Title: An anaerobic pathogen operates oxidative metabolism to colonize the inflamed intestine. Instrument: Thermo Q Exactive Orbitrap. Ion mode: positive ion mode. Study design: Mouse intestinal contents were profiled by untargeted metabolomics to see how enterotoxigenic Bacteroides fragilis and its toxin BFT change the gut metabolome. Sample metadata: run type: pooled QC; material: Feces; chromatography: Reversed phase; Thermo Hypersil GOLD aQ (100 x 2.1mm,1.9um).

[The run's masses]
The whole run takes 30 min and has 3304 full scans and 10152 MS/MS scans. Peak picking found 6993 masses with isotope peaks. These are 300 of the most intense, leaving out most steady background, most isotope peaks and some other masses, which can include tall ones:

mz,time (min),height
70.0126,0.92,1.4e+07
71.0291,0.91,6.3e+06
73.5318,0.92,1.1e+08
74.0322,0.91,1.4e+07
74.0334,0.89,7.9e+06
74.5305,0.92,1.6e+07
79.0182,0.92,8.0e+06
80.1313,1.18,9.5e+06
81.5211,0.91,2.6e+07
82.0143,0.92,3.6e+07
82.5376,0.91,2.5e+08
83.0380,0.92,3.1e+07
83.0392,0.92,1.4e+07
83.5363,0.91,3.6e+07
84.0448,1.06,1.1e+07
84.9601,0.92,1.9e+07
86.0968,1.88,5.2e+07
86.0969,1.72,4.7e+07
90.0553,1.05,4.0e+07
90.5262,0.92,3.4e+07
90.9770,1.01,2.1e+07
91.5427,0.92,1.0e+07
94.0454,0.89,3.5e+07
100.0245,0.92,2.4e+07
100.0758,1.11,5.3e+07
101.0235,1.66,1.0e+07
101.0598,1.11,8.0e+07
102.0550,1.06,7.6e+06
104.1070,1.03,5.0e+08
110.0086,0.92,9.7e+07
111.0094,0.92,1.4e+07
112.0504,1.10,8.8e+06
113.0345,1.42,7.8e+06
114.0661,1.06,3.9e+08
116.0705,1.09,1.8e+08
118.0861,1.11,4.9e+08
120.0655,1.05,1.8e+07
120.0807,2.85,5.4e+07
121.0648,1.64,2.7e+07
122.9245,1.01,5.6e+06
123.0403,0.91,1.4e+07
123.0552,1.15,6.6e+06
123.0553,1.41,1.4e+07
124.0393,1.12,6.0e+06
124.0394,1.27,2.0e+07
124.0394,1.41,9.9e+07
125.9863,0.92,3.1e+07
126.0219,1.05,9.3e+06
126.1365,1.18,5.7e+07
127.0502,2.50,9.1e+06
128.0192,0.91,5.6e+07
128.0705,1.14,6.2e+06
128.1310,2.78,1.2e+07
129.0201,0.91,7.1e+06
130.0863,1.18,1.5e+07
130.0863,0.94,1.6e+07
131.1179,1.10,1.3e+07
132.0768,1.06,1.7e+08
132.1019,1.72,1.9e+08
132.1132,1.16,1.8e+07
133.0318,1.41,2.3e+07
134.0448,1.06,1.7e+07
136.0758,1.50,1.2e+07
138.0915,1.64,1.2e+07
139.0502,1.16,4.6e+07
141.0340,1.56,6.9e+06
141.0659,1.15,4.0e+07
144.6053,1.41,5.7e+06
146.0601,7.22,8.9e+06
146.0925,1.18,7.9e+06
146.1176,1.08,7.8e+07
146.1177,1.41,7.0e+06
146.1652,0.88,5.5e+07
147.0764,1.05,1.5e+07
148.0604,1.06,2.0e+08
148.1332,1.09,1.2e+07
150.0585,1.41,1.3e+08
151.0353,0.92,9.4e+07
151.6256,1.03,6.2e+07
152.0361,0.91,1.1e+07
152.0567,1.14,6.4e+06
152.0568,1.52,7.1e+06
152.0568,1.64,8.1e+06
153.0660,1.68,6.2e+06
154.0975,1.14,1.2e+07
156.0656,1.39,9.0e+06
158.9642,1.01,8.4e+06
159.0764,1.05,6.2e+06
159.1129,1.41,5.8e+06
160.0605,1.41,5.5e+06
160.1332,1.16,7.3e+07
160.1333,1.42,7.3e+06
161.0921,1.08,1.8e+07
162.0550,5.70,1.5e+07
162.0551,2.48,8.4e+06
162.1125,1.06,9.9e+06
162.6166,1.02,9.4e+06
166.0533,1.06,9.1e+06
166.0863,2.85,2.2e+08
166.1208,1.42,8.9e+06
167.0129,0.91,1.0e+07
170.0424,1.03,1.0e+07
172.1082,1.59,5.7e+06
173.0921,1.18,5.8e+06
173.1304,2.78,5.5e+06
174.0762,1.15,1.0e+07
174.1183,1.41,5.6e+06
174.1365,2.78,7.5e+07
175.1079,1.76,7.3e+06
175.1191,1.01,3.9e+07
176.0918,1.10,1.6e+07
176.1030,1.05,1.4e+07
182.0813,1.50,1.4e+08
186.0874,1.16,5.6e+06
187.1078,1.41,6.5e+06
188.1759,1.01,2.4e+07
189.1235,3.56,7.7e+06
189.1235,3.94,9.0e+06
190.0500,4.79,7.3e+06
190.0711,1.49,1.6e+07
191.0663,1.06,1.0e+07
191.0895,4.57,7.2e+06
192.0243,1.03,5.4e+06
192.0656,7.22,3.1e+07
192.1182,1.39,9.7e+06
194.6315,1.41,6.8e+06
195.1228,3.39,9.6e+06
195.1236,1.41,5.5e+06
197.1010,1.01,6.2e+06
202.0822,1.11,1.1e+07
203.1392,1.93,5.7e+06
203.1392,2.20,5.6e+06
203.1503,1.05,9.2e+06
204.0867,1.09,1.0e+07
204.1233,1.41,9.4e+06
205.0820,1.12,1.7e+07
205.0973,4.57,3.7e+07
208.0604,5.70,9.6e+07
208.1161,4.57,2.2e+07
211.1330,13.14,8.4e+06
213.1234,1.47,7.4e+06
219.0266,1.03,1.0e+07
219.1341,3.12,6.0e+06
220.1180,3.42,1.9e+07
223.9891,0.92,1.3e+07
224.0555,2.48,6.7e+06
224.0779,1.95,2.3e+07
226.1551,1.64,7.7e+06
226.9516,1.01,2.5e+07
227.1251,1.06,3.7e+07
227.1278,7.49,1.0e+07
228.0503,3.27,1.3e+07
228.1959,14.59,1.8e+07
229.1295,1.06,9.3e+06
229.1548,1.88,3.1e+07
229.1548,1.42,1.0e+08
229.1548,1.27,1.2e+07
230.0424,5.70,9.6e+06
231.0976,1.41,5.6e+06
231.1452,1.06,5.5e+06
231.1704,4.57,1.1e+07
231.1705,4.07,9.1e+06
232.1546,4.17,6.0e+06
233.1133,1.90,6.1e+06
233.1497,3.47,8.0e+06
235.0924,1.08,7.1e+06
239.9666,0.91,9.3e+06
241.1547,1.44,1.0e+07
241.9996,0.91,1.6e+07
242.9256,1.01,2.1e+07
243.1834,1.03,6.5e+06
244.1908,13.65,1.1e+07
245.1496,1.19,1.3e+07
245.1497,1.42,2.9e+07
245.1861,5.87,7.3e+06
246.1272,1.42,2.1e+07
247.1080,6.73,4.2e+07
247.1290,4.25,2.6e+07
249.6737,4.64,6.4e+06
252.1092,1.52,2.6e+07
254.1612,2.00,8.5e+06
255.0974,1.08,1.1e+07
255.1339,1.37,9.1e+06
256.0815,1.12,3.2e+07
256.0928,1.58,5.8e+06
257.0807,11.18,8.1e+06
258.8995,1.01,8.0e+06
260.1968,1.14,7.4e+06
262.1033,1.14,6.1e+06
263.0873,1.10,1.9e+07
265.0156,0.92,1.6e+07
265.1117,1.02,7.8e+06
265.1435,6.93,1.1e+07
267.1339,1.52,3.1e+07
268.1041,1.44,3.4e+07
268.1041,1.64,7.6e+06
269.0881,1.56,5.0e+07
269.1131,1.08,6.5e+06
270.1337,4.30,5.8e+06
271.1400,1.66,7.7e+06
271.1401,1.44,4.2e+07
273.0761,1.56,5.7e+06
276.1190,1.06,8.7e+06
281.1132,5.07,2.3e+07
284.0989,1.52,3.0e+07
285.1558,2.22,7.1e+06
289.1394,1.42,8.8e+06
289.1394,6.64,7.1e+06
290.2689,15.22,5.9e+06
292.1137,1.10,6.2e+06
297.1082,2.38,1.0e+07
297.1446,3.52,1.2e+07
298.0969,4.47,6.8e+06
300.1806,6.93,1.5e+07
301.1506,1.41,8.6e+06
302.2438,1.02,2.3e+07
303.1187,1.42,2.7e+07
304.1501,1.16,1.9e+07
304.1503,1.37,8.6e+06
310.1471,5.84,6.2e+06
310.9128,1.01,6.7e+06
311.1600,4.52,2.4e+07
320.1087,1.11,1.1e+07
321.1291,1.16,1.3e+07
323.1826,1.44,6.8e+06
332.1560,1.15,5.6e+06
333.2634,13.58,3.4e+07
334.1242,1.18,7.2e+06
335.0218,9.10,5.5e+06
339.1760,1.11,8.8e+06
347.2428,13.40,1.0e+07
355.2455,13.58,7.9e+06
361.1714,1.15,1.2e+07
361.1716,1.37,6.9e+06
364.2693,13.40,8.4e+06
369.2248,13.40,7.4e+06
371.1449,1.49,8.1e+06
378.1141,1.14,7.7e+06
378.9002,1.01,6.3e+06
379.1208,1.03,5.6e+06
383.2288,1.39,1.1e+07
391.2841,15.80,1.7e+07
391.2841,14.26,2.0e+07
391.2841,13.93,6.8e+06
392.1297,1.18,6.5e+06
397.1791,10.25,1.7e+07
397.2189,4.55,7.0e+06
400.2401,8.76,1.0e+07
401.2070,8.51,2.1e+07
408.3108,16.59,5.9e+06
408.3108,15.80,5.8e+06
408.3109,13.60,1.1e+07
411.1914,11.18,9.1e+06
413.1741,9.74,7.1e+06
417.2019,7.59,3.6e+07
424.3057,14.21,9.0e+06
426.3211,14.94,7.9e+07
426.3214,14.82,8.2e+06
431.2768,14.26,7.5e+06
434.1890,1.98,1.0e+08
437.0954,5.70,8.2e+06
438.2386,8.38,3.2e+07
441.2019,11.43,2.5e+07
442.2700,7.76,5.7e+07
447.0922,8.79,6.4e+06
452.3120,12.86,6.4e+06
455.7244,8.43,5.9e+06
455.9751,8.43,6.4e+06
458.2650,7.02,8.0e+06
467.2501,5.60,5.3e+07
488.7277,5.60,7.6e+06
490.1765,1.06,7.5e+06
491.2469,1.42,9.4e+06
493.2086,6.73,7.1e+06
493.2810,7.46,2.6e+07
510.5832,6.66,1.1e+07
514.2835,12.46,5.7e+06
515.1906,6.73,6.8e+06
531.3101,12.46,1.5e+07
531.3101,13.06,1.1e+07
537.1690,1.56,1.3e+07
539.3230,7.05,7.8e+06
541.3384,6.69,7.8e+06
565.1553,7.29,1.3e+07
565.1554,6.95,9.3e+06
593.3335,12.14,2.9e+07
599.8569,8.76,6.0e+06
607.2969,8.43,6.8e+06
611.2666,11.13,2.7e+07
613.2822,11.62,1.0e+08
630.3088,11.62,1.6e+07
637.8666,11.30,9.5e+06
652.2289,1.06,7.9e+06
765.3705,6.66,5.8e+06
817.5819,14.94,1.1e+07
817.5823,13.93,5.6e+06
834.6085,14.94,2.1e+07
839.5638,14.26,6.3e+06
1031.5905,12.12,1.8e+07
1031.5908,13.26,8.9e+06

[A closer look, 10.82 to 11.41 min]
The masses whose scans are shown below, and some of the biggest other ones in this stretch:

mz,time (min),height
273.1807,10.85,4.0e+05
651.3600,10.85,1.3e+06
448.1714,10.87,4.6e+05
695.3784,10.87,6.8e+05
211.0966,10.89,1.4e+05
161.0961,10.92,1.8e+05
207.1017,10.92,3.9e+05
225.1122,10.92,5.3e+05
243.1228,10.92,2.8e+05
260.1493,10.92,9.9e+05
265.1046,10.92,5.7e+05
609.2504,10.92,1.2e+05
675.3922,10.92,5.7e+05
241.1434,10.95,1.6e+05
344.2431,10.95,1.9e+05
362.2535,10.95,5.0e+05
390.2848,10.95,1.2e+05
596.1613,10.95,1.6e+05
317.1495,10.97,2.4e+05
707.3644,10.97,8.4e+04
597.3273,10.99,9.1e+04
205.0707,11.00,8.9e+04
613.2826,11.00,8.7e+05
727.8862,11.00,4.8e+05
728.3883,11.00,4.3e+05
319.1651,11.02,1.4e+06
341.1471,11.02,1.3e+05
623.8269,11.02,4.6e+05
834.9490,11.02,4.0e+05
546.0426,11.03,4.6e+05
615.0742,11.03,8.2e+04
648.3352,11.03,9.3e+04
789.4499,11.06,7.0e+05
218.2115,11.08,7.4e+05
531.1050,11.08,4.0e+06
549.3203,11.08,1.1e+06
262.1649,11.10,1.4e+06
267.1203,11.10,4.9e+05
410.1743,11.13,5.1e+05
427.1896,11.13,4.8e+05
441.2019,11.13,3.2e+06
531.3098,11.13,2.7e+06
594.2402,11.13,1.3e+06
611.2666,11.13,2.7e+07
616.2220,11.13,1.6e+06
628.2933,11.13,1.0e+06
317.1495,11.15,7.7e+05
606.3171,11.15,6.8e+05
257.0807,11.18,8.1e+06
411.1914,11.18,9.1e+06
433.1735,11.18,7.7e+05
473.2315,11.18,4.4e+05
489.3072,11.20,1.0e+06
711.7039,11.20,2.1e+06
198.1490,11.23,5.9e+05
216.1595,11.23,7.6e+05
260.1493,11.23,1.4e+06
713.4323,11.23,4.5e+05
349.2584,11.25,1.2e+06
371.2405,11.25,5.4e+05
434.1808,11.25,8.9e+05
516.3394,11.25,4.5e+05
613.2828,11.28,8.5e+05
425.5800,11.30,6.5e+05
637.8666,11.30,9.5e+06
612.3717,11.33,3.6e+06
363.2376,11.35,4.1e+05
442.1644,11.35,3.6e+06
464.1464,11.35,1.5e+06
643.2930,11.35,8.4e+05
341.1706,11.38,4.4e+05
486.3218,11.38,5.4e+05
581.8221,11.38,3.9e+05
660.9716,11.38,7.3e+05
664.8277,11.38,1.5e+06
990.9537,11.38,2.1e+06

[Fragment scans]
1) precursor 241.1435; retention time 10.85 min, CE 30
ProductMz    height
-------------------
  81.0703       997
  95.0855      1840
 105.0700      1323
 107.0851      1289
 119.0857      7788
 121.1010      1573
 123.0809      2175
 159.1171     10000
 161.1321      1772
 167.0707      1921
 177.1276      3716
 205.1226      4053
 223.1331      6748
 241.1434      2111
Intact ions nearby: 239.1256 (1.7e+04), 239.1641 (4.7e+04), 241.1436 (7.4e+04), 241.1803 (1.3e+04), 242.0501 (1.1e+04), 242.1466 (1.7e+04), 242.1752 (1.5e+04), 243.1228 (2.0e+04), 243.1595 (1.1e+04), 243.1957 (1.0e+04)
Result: C13H21O4+; most likely C13H20O4 as [M+H]+. No structure assigned.
Peak formulas, by exact mass: m/z 81.0703 C6H9+; m/z 95.0855 C7H11+; m/z 105.0700 C8H9+; m/z 107.0851 C8H11+; m/z 119.0857 C9H11+; m/z 121.1010 C9H13+; m/z 123.0809 C8H11O+; m/z 159.1171 C12H15+; m/z 161.1321 C12H17+; m/z 167.0707 C9H11O3+; m/z 177.1276 C12H17O+; m/z 205.1226 C13H17O2+; m/z 223.1331 C13H19O3+; m/z 241.1434 precursor

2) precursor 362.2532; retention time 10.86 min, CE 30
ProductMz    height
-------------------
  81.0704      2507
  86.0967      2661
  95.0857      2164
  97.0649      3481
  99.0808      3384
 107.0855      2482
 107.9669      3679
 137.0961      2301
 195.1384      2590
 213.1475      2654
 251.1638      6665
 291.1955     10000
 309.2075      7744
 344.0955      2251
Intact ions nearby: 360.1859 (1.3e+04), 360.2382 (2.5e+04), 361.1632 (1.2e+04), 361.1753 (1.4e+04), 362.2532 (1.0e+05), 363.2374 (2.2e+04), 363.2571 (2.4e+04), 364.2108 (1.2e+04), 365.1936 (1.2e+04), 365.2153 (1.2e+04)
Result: The ion is C18H36NO6+.
Peak formulas, by exact mass: m/z 81.0704 C6H9+; m/z 95.0857 C7H11+; m/z 97.0649 C6H9O+; m/z 99.0808 C6H11O+; m/z 107.0855 C8H11+; m/z 137.0961 C9H13O+; m/z 195.1384 C12H19O2+; m/z 251.1638 C15H23O3+; m/z 291.1955 C18H27O3+

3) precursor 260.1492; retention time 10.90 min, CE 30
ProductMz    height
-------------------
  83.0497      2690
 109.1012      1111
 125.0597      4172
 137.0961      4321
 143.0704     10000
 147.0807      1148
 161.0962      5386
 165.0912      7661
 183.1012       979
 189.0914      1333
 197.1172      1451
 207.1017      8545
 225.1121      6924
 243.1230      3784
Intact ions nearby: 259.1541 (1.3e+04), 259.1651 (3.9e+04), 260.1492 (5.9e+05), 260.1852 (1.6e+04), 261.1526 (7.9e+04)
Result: The ion is C12H22NO5+.
Peak formulas, by exact mass: m/z 83.0497 C5H7O+; m/z 109.1012 C8H13+; m/z 125.0597 C7H9O2+; m/z 137.0961 C9H13O+; m/z 143.0704 C7H11O3+; m/z 147.0807 C10H11O+; m/z 161.0962 C11H13O+; m/z 165.0912 C10H13O2+; m/z 183.1012 C10H15O3+; m/z 189.0914 C12H13O2+; m/z 197.1172 C11H17O3+; m/z 207.1017 C12H15O3+; m/z 225.1121 C12H17O4+; m/z 243.1230 C12H19O5+

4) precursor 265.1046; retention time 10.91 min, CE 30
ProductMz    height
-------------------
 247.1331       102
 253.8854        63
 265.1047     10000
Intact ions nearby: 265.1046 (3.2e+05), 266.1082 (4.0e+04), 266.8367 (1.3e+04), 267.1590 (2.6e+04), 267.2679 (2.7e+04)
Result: Comes out with scan 3, and together they fit one molecule, C12H18O5, as [M+NH4]+ there and [M+Na]+ here. The ion is then C12H18NaO5+.

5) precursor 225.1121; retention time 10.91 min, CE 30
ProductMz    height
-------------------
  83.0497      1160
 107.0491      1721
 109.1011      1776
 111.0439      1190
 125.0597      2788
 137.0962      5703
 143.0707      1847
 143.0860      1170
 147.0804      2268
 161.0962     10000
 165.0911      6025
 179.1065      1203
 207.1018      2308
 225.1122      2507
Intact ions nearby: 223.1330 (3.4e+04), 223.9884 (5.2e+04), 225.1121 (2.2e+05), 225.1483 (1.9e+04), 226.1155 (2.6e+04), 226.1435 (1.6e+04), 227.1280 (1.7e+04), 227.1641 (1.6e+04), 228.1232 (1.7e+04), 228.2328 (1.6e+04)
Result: The ion is C12H17O4+.
Peak formulas, by exact mass: m/z 83.0497 C5H7O+; m/z 107.0491 C7H7O+; m/z 109.1011 C8H13+; m/z 111.0439 C6H7O2+; m/z 125.0597 C7H9O2+; m/z 137.0962 C9H13O+; m/z 143.0707 C7H11O3+; m/z 143.0860 C11H11+; m/z 147.0804 C10H11O+; m/z 161.0962 C11H13O+; m/z 165.0911 C10H13O2+; m/z 179.1065 C11H15O2+; m/z 207.1018 C12H15O3+; m/z 225.1122 precursor

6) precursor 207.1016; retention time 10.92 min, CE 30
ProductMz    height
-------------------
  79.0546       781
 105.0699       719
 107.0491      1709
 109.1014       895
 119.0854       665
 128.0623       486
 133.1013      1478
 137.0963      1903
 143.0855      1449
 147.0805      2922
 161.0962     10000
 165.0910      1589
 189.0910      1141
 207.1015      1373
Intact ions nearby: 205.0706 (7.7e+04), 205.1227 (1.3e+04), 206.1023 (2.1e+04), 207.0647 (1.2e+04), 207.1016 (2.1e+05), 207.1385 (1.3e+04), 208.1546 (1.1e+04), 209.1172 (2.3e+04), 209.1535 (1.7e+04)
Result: The ion is C12H15O3+.
Peak formulas, by exact mass: m/z 79.0546 C6H7+; m/z 105.0699 C8H9+; m/z 107.0491 C7H7O+; m/z 109.1014 C8H13+; m/z 119.0854 C9H11+; m/z 133.1013 C10H13+; m/z 137.0963 C9H13O+; m/z 143.0855 C11H11+; m/z 147.0805 C10H11O+; m/z 161.0962 C11H13O+; m/z 165.0910 C10H13O2+; m/z 189.0910 C12H13O2+; m/z 207.1015 precursor

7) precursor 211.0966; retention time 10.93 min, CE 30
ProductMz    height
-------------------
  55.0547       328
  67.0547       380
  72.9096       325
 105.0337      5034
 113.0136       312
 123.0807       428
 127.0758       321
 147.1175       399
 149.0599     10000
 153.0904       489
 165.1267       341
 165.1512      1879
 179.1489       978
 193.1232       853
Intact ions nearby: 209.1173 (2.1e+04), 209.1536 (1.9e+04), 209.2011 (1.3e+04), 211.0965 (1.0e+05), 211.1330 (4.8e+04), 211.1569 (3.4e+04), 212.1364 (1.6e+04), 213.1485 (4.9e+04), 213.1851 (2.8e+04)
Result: C11H15O4+; most likely C11H14O4 as [M+H]+. No structure assigned.
Chance of each structure for C11H14O4 [M+H]+: 2-(2-Hydroxyethoxy)ethyl benzoate, O=C(OCCOCCO)c1ccccc1, p=0.44; 2-(methoxymethoxy)ethyl benzoate, COCOCCOC(=O)c1ccccc1, p=0.03; not listed, p=0.53
Peak formulas, by exact mass: m/z 105.0337 C7H5O+; m/z 123.0807 C8H11O+; m/z 149.0599 C9H9O2+; m/z 153.0904 C9H13O2+

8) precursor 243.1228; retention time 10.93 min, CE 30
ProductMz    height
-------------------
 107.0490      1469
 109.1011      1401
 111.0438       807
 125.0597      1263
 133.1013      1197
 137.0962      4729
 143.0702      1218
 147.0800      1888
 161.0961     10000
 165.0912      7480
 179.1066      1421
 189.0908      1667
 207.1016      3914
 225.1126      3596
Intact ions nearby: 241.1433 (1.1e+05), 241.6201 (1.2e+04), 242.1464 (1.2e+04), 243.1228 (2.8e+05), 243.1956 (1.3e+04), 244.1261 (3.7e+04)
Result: Comes out with scan 3, and together they fit one molecule, C12H18O5, as [M+NH4]+ there and [M+H]+ here. So this ion is probably C12H19O5+.
Peak formulas, by exact mass: m/z 107.0490 C7H7O+; m/z 109.1011 C8H13+; m/z 111.0438 C6H7O2+; m/z 125.0597 C7H9O2+; m/z 133.1013 C10H13+; m/z 137.0962 C9H13O+; m/z 143.0702 C7H11O3+; m/z 147.0800 C10H11O+; m/z 161.0961 C11H13O+; m/z 165.0912 C10H13O2+; m/z 179.1066 C11H15O2+; m/z 189.0908 C12H13O2+; m/z 207.1016 C12H15O3+; m/z 225.1126 C12H17O4+

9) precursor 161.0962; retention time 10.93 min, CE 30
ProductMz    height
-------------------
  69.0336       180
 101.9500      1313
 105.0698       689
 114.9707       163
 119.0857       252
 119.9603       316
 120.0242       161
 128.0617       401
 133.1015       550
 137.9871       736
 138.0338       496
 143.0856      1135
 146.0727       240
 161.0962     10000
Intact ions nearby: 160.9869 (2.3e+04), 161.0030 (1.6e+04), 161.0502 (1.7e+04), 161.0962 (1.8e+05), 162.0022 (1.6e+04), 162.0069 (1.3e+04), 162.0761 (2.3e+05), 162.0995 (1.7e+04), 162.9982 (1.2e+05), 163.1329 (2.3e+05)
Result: Elutes with scan 3, whose fragments include this mass, so it may be a piece formed before the scan. Without that clue: Ion formula probably C11H13O+.

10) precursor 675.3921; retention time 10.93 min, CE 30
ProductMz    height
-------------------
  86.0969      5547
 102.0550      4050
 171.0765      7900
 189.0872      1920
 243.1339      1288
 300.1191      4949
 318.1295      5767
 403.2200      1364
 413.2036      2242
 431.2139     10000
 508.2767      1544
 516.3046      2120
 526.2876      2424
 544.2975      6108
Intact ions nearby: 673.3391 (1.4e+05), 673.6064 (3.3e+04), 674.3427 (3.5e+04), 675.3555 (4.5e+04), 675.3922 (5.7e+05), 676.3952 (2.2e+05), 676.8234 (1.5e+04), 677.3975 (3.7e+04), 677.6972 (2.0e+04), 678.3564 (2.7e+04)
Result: C30H55N6O11+; most likely C30H54N6O11 as [M+H]+. No structure assigned. Class: Carboxylic acids and derivatives.
Peak formulas, by exact mass: m/z 86.0969 C5H12N+; m/z 102.0550 C4H8NO2+; m/z 171.0765 C7H11N2O3+; m/z 189.0872 C7H13N2O4+; m/z 243.1339 C11H19N2O4+; m/z 300.1191 C12H18N3O6+; m/z 318.1295 C12H20N3O7+; m/z 403.2200 C17H31N4O7+; m/z 413.2036 C18H29N4O7+; m/z 431.2139 C18H31N4O8+; m/z 508.2767 C23H42NO11+; m/z 526.2876 C24H40N5O8+; m/z 544.2975 C24H42N5O9+

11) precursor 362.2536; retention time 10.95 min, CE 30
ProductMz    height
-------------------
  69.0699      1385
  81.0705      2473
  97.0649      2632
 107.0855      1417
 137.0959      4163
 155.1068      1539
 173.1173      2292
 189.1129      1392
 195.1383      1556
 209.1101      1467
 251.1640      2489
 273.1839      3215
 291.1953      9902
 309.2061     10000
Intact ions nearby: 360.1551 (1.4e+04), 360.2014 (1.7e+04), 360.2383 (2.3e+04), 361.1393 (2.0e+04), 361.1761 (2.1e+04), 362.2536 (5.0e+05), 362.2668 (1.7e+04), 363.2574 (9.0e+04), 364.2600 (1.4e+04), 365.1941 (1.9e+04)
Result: C18H36NO6+; most likely C18H32O6 as [M+NH4]+. No structure assigned.
Chance of each structure for C18H32O6 [M+NH4]+: delta14-10-PhytoF, CCC(O)C=CC1OC(C(O)CCCCCCCC(=O)O)CC1O, p=0.13; delta14-9-PhytoF, CCC(O)C=CC(O)C1CC(O)C(CCCCCCCC(=O)O)O1, p=0.09; delta10-13-PhytoF, CCC1OC(C(O)C=CC(O)CCCCCCCC(=O)O)CC1O, p=0.04; FA 18:2+4O, CCC(O)C1CC(O)C(C=CC(O)CCCCCCCC(=O)O)O1, p=0.04; not listed, p=0.70
Peak formulas, by exact mass: m/z 69.0699 C5H9+; m/z 81.0705 C6H9+; m/z 97.0649 C6H9O+; m/z 107.0855 C8H11+; m/z 137.0959 C9H13O+; m/z 155.1068 C9H15O2+; m/z 173.1173 C9H17O3+; m/z 189.1129 C9H17O4+; m/z 195.1383 C12H19O2+; m/z 251.1640 C15H23O3+; m/z 291.1953 C18H27O3+; m/z 309.2061 C18H29O4+

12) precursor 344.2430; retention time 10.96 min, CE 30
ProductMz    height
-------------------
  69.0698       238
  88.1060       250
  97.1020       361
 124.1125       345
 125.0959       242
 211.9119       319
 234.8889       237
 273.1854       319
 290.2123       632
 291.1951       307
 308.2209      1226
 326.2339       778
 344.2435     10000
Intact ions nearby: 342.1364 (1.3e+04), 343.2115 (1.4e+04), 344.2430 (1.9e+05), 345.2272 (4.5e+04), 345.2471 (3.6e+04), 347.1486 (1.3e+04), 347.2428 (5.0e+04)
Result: C18H34NO5+; most likely C18H33NO5 as [M+H]+. No structure assigned.
Peak formulas, by exact mass: m/z 69.0698 C5H9+; m/z 97.1020 C7H13+; m/z 124.1125 C8H14N+; m/z 125.0959 C8H13O+; m/z 273.1854 C18H25O2+; m/z 290.2123 C18H28NO2+; m/z 291.1951 C18H27O3+; m/z 326.2339 C18H32NO4+; m/z 344.2435 precursor

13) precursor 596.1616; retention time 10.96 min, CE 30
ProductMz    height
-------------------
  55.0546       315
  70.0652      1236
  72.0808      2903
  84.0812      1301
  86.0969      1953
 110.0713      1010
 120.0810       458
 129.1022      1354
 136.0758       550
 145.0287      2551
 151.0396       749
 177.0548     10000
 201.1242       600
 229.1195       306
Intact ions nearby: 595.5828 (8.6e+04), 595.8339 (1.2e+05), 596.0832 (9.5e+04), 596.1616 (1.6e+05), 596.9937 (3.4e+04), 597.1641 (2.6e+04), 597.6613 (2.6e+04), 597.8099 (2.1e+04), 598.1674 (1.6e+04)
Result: The ion is C26H30NO15+.
Peak formulas, by exact mass: m/z 145.0287 C9H5O2+; m/z 151.0396 C8H7O3+; m/z 177.0548 C10H9O3+

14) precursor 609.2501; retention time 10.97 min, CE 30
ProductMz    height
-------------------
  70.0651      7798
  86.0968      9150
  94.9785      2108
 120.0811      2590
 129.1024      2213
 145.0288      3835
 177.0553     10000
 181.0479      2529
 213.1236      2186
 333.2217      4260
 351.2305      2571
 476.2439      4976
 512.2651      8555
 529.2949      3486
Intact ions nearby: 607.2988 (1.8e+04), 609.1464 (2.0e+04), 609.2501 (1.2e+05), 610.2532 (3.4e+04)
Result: Losses from the precursor: SO3 to 529.2949. Low-mass fragments fit 129.1024 C6H13N2O+, 120.0811 C8H10N+, 86.0968 C5H12N+, 70.0651 C4H8N+. Often a marker: 120.0811 (phenylalanine immonium), 86.0968 (leucine or isoleucine immonium), 70.0651 (proline immonium); isomers are possible.

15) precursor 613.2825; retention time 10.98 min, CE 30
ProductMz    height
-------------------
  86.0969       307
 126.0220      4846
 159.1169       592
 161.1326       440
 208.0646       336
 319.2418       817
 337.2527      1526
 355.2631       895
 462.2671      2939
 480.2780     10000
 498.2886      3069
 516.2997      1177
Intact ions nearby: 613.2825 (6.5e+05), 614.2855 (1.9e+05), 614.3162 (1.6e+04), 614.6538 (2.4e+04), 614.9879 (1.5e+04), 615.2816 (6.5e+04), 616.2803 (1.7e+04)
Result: The ion is C26H49N2O10S2+.

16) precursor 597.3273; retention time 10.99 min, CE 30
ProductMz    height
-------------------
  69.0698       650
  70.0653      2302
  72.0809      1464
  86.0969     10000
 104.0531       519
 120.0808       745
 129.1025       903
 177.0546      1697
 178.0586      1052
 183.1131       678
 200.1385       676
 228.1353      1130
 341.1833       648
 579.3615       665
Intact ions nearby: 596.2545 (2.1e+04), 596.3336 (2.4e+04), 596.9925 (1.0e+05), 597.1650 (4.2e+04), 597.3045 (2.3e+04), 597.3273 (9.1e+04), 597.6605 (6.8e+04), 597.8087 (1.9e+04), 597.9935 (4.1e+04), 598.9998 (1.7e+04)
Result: Low-mass fragments fit 129.1025 C6H13N2O+, 120.0808 C8H10N+, 86.0969 C5H12N+, 72.0809 C4H10N+, 70.0653 C4H8N+, 69.0698 C5H9+. Often a marker: 86.0969 (leucine or isoleucine immonium), 70.0653 (proline immonium); isomers are possible. The spectrum may be mixed.

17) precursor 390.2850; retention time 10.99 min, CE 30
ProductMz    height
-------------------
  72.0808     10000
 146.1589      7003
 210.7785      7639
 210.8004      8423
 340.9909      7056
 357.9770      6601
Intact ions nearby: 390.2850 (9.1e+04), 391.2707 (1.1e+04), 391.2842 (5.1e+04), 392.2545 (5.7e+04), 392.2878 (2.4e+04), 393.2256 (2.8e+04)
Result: Ion formula probably C20H40NO6+. Much of the strong signal is not assigned to this ion.

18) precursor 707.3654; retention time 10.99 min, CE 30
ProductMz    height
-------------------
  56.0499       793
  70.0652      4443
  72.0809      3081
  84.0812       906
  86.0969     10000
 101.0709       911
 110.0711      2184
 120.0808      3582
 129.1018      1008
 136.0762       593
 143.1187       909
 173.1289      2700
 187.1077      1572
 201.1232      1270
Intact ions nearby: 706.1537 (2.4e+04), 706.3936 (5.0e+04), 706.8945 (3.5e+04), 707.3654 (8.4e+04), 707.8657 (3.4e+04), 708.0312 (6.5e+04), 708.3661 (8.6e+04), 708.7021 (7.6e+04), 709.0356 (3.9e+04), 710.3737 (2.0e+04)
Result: Low-mass fragments fit 173.1289 C8H17N2O2+, 136.0762 C8H10NO+, 120.0808 C8H10N+, 110.0711 C5H8N3+, 101.0709 C4H9N2O+, 86.0969 C5H12N+, 84.0812 C5H10N+, 72.0809 C4H10N+, 70.0652 C4H8N+, 56.0499 C3H6N+. Often a marker: 120.0808 (phenylalanine immonium), 110.0711 (histidine immonium), 86.0969 (leucine or isoleucine immonium); isomers are possible.

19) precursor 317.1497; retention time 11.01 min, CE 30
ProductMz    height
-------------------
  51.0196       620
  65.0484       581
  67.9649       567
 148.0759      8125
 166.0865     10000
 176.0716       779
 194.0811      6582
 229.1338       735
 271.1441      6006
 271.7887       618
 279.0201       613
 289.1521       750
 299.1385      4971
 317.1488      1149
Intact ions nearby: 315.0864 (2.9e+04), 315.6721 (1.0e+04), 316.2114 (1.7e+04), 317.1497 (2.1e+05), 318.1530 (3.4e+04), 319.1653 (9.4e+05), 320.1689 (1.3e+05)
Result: The ion is C17H21N2O4+.
Peak formulas, by exact mass: m/z 148.0759 C9H10NO+; m/z 166.0865 C9H12NO2+; m/z 176.0716 C10H10NO2+; m/z 194.0811 C10H12NO3+; m/z 229.1338 C14H17N2O+; m/z 271.1441 C16H19N2O2+; m/z 299.1385 C17H19N2O3+; m/z 317.1488 precursor

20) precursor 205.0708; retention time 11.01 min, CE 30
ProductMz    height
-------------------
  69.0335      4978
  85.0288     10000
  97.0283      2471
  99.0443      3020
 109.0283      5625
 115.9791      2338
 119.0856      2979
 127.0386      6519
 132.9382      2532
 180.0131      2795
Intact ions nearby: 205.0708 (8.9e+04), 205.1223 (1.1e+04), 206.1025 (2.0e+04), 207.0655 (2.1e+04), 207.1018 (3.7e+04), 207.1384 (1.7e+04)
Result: The ion is C8H13O6+.
Peak formulas, by exact mass: m/z 69.0335 C4H5O+; m/z 85.0288 C4H5O2+; m/z 97.0283 C5H5O2+; m/z 99.0443 C5H7O2+; m/z 109.0283 C6H5O2+; m/z 127.0386 C6H7O3+

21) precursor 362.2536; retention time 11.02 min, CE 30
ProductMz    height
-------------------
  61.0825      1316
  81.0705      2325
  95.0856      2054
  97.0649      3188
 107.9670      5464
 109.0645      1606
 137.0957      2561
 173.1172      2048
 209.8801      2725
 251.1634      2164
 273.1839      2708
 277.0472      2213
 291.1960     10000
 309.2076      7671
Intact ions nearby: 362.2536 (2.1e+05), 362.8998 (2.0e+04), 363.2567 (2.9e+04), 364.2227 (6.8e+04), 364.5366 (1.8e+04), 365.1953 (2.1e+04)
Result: C18H36NO6+; most likely C18H32O6 as [M+NH4]+. No structure assigned.
Peak formulas, by exact mass: m/z 81.0705 C6H9+; m/z 95.0856 C7H11+; m/z 97.0649 C6H9O+; m/z 109.0645 C7H9O+; m/z 137.0957 C9H13O+; m/z 173.1172 C9H17O3+; m/z 251.1634 C15H23O3+; m/z 291.1960 C18H27O3+

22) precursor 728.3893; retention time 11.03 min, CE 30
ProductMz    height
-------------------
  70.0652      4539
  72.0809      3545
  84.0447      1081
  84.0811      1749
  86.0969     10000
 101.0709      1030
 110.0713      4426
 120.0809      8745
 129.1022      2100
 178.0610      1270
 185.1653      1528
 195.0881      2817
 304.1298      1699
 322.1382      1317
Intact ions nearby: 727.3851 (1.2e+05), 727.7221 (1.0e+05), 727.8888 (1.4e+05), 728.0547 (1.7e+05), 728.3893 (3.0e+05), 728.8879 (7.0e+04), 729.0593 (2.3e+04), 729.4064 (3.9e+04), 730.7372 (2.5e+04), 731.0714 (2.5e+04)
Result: Low-mass fragments fit 129.1022 C6H13N2O+, 120.0809 C8H10N+, 110.0713 C5H8N3+, 101.0709 C4H9N2O+, 86.0969 C5H12N+, 84.0811 C5H10N+, 84.0447 C4H6NO+, 72.0809 C4H10N+, 70.0652 C4H8N+. Often a marker: 120.0809 (phenylalanine immonium), 110.0713 (histidine immonium), 86.0969 (leucine or isoleucine immonium); isomers are possible. The spectrum may be mixed.

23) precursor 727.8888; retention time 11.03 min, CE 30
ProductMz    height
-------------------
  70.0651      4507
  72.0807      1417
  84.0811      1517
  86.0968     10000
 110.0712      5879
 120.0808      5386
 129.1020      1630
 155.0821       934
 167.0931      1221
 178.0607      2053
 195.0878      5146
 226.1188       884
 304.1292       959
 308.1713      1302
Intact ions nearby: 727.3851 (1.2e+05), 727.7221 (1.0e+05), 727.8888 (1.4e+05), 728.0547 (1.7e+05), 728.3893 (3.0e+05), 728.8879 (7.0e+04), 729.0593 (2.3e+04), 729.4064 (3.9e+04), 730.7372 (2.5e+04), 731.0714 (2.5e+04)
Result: Low-mass fragments fit 167.0931 C7H11N4O+, 155.0821 C7H11N2O2+, 129.1020 C6H13N2O+, 120.0808 C8H10N+, 110.0712 C5H8N3+, 86.0968 C5H12N+, 84.0811 C5H10N+, 72.0807 C4H10N+, 70.0651 C4H8N+. Often a marker: 120.0808 (phenylalanine immonium), 110.0712 (histidine immonium), 86.0968 (leucine or isoleucine immonium); isomers are possible. The spectrum may be mixed.

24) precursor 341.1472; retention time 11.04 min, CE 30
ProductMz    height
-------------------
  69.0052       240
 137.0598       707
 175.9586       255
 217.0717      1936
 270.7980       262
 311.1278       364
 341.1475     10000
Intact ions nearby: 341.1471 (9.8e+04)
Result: Ion formula probably C17H22N2NaO4+.
Peak formulas, by exact mass: m/z 137.0598 C8H9O2+; m/z 217.0717 C10H12NNaO3+•; m/z 341.1475 precursor

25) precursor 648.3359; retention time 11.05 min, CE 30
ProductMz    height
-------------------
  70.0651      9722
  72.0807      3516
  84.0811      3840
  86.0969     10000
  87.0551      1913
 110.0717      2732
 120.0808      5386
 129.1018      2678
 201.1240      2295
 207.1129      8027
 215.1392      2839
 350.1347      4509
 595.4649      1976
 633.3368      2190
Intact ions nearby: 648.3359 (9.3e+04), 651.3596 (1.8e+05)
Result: Ion formula probably C30H46N7O9+. This spectrum alone may not be enough to confirm it.
Chance of each structure for C30H45N7O9 [M+H]+: CC(C)C(NC(=O)C(N)CC(N)=O)C(=O)NCC(=O)NC(C(=O)N1CCCC1C(=O)NC(Cc1ccc(O)cc1)C(=O)O)C(C)C (in silico), p=0.14; not listed, p=0.86
Peak formulas, by exact mass: m/z 70.0651 C4H8N+; m/z 72.0807 C4H10N+; m/z 84.0811 C5H10N+; m/z 86.0969 C5H12N+; m/z 87.0551 C3H7N2O+; m/z 110.0717 C5H8N3+; m/z 120.0808 C8H10N+; m/z 129.1018 C6H13N2O+; m/z 201.1240 C9H17N2O3+; m/z 207.1129 C11H15N2O2+; m/z 215.1392 C10H19N2O3+; m/z 350.1347 C16H20N3O6+

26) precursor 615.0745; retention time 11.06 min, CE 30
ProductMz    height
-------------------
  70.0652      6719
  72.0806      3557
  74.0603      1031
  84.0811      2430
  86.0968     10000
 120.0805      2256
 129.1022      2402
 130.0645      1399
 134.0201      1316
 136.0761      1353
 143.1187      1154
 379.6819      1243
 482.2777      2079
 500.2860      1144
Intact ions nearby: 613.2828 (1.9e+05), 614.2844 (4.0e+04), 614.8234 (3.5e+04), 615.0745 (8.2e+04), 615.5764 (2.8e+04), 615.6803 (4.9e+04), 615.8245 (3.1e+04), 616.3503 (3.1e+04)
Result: Low-mass fragments fit 136.0761 C8H10NO+, 129.1022 C6H13N2O+, 120.0805 C8H10N+, 86.0968 C5H12N+, 84.0811 C5H10N+, 74.0603 C3H8NO+, 72.0806 C4H10N+, 70.0652 C4H8N+. Often a marker: 120.0805 (phenylalanine immonium), 86.0968 (leucine or isoleucine immonium), 84.0811 (lysine or pipecolate immonium); isomers are possible. The spectrum may be mixed.

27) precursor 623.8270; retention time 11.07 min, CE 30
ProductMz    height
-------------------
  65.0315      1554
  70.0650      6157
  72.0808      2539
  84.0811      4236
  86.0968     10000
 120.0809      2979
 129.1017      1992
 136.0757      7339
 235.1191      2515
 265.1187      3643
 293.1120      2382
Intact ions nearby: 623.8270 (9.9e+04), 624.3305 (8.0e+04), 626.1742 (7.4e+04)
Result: Low-mass fragments fit 136.0757 C8H10NO+, 120.0809 C8H10N+, 86.0968 C5H12N+, 84.0811 C5H10N+, 72.0808 C4H10N+, 70.0650 C4H8N+. Often a marker: 136.0757 (tyrosine immonium), 120.0809 (phenylalanine immonium), 86.0968 (leucine or isoleucine immonium); isomers are possible.

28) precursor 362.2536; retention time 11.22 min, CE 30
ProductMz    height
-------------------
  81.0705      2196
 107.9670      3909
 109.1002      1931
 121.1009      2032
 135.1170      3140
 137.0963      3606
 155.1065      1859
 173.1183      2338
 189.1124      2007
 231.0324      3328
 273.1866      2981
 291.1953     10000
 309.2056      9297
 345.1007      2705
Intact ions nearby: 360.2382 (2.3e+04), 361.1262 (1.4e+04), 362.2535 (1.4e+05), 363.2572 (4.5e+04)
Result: C18H36NO6+; most likely C18H32O6 as [M+NH4]+. No structure assigned.
Peak formulas, by exact mass: m/z 81.0705 C6H9+; m/z 121.1009 C9H13+; m/z 135.1170 C10H15+; m/z 137.0963 C9H13O+; m/z 155.1065 C9H15O2+; m/z 173.1183 C9H17O3+; m/z 189.1124 C9H17O4+; m/z 291.1953 C18H27O3+; m/z 309.2056 C18H29O4+

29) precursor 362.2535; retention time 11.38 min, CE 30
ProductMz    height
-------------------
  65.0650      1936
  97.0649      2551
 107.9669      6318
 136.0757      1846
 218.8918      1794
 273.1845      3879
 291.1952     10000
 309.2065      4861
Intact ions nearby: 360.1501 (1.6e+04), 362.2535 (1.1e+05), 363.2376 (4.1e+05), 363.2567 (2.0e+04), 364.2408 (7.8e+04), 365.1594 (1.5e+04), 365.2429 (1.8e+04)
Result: C18H36NO6+; most likely C18H32O6 as [M+NH4]+. No structure assigned.
Peak formulas, by exact mass: m/z 97.0649 C6H9O+; m/z 273.1845 C18H25O2+; m/z 291.1952 C18H27O3+; m/z 309.2065 C18H29O4+

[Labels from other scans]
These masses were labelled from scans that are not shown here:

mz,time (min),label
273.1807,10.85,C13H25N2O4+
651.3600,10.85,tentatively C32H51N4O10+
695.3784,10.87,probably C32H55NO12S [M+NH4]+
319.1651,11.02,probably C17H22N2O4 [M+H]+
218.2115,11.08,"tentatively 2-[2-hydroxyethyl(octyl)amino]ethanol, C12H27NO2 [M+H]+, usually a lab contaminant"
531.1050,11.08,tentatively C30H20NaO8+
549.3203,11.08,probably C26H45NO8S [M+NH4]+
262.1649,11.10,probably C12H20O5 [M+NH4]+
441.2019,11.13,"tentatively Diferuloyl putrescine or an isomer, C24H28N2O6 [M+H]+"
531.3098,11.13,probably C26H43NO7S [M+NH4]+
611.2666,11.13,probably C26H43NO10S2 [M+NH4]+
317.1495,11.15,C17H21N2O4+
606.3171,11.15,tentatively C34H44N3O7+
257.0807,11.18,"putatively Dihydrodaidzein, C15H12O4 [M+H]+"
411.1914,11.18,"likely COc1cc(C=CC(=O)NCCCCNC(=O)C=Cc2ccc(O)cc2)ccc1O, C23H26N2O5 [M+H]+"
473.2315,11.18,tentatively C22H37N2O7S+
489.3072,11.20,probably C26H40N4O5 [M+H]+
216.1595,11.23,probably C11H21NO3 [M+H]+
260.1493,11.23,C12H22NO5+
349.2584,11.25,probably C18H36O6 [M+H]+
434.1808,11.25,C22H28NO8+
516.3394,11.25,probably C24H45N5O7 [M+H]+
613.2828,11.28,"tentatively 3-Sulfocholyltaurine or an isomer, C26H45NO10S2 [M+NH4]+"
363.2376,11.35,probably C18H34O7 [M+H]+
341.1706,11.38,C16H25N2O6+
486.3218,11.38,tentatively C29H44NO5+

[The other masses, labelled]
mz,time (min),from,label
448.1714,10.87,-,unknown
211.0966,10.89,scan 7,probably C11H14O4 [M+H]+
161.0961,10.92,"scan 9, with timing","C11H13O+, probably an in-source fragment of the molecule that gives 260.1493 (C12H18O5)"
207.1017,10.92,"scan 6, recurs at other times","C12H15O3+ (perhaps background, or a peak's tail)"
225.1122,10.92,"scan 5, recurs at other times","C12H17O4+ (perhaps background, or a peak's tail)"
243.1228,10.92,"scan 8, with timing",probably [M+H]+ of the molecule that gives 260.1493 (C12H18O5)
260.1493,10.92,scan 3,"C12H22NO5+, which with 243.1228, 265.1046 and 161.0961 fits [M+NH4]+ of C12H18O5"
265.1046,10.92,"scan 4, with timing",probably [M+Na]+ of the molecule that gives 260.1493 (C12H18O5)
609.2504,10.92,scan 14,unknown
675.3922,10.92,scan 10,probably C30H54N6O11 [M+H]+
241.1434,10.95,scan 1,probably C13H20O4 [M+H]+
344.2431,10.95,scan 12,probably C18H33NO5 [M+H]+
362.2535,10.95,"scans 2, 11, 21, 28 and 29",probably C18H32O6 [M+NH4]+
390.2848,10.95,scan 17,tentatively C20H40NO6+ (the spectrum may be mixed)
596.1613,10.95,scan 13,C26H30NO15+
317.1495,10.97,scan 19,C17H21N2O4+
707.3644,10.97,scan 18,unknown
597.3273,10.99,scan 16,unknown
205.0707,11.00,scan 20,C8H13O6+
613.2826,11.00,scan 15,probably C26H49N2O10S2+
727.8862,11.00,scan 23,unknown
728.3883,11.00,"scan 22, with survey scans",probably an isotope peak of 727.8862
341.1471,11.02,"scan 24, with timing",probably [M+Na]+ of the molecule that gives 319.1651 (C17H22N2O4)
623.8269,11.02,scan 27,unknown
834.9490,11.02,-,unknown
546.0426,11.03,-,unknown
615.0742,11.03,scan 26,unknown
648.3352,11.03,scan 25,tentatively C30H46N7O9+
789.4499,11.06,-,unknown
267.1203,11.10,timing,probably [M+Na]+ of the molecule that gives 262.1649 (C12H20O5)
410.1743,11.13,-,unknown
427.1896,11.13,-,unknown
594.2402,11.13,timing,probably [M+H]+ of the molecule that gives 611.2666 (C26H43NO10S2)
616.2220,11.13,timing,probably [M+Na]+ of the molecule that gives 611.2666 (C26H43NO10S2)
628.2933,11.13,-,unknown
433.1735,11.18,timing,probably [M+Na]+ of the molecule that gives 411.1914 (C23H26N2O5)
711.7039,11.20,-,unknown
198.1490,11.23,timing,probably [M+H-H2O]+ of the molecule that gives 216.1595 (C11H21NO3)
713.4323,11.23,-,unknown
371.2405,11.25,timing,probably [M+Na]+ of the molecule that gives 349.2584 (C18H36O6)
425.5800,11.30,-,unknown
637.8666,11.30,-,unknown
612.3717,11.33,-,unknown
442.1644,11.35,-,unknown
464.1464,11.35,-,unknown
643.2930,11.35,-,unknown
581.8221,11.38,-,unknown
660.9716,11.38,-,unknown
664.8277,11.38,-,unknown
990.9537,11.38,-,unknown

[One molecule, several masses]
- At 10.92 min, 4 masses probably come from one molecule, C12H18O5: 260.1493 [M+NH4]+, 243.1228 [M+H]+, 265.1046 [M+Na]+ and 161.0961 fragment.
- At 11.02 min, 2 masses probably come from one molecule, C17H22N2O4: 319.1651 [M+H]+ and 341.1471 [M+Na]+.
- At 11.10 min, 2 masses probably come from one molecule, C12H20O5: 262.1649 [M+NH4]+ and 267.1203 [M+Na]+.
- At 11.13 min, 3 masses probably come from one molecule, C26H43NO10S2: 611.2666 [M+NH4]+, 594.2402 [M+H]+ and 616.2220 [M+Na]+.
- At 11.18 min, 2 masses probably come from one molecule, likely COc1cc(C=CC(=O)NCCCCNC(=O)C=Cc2ccc(O)cc2)ccc1O (C23H26N2O5): 411.1914 [M+H]+ and 433.1735 [M+Na]+.
- At 11.23 min, 2 masses probably come from one molecule, C11H21NO3: 216.1595 [M+H]+ and 198.1490 [M+H-H2O]+.
- At 11.25 min, 2 masses probably come from one molecule, C18H36O6: 349.2584 [M+H]+ and 371.2405 [M+Na]+.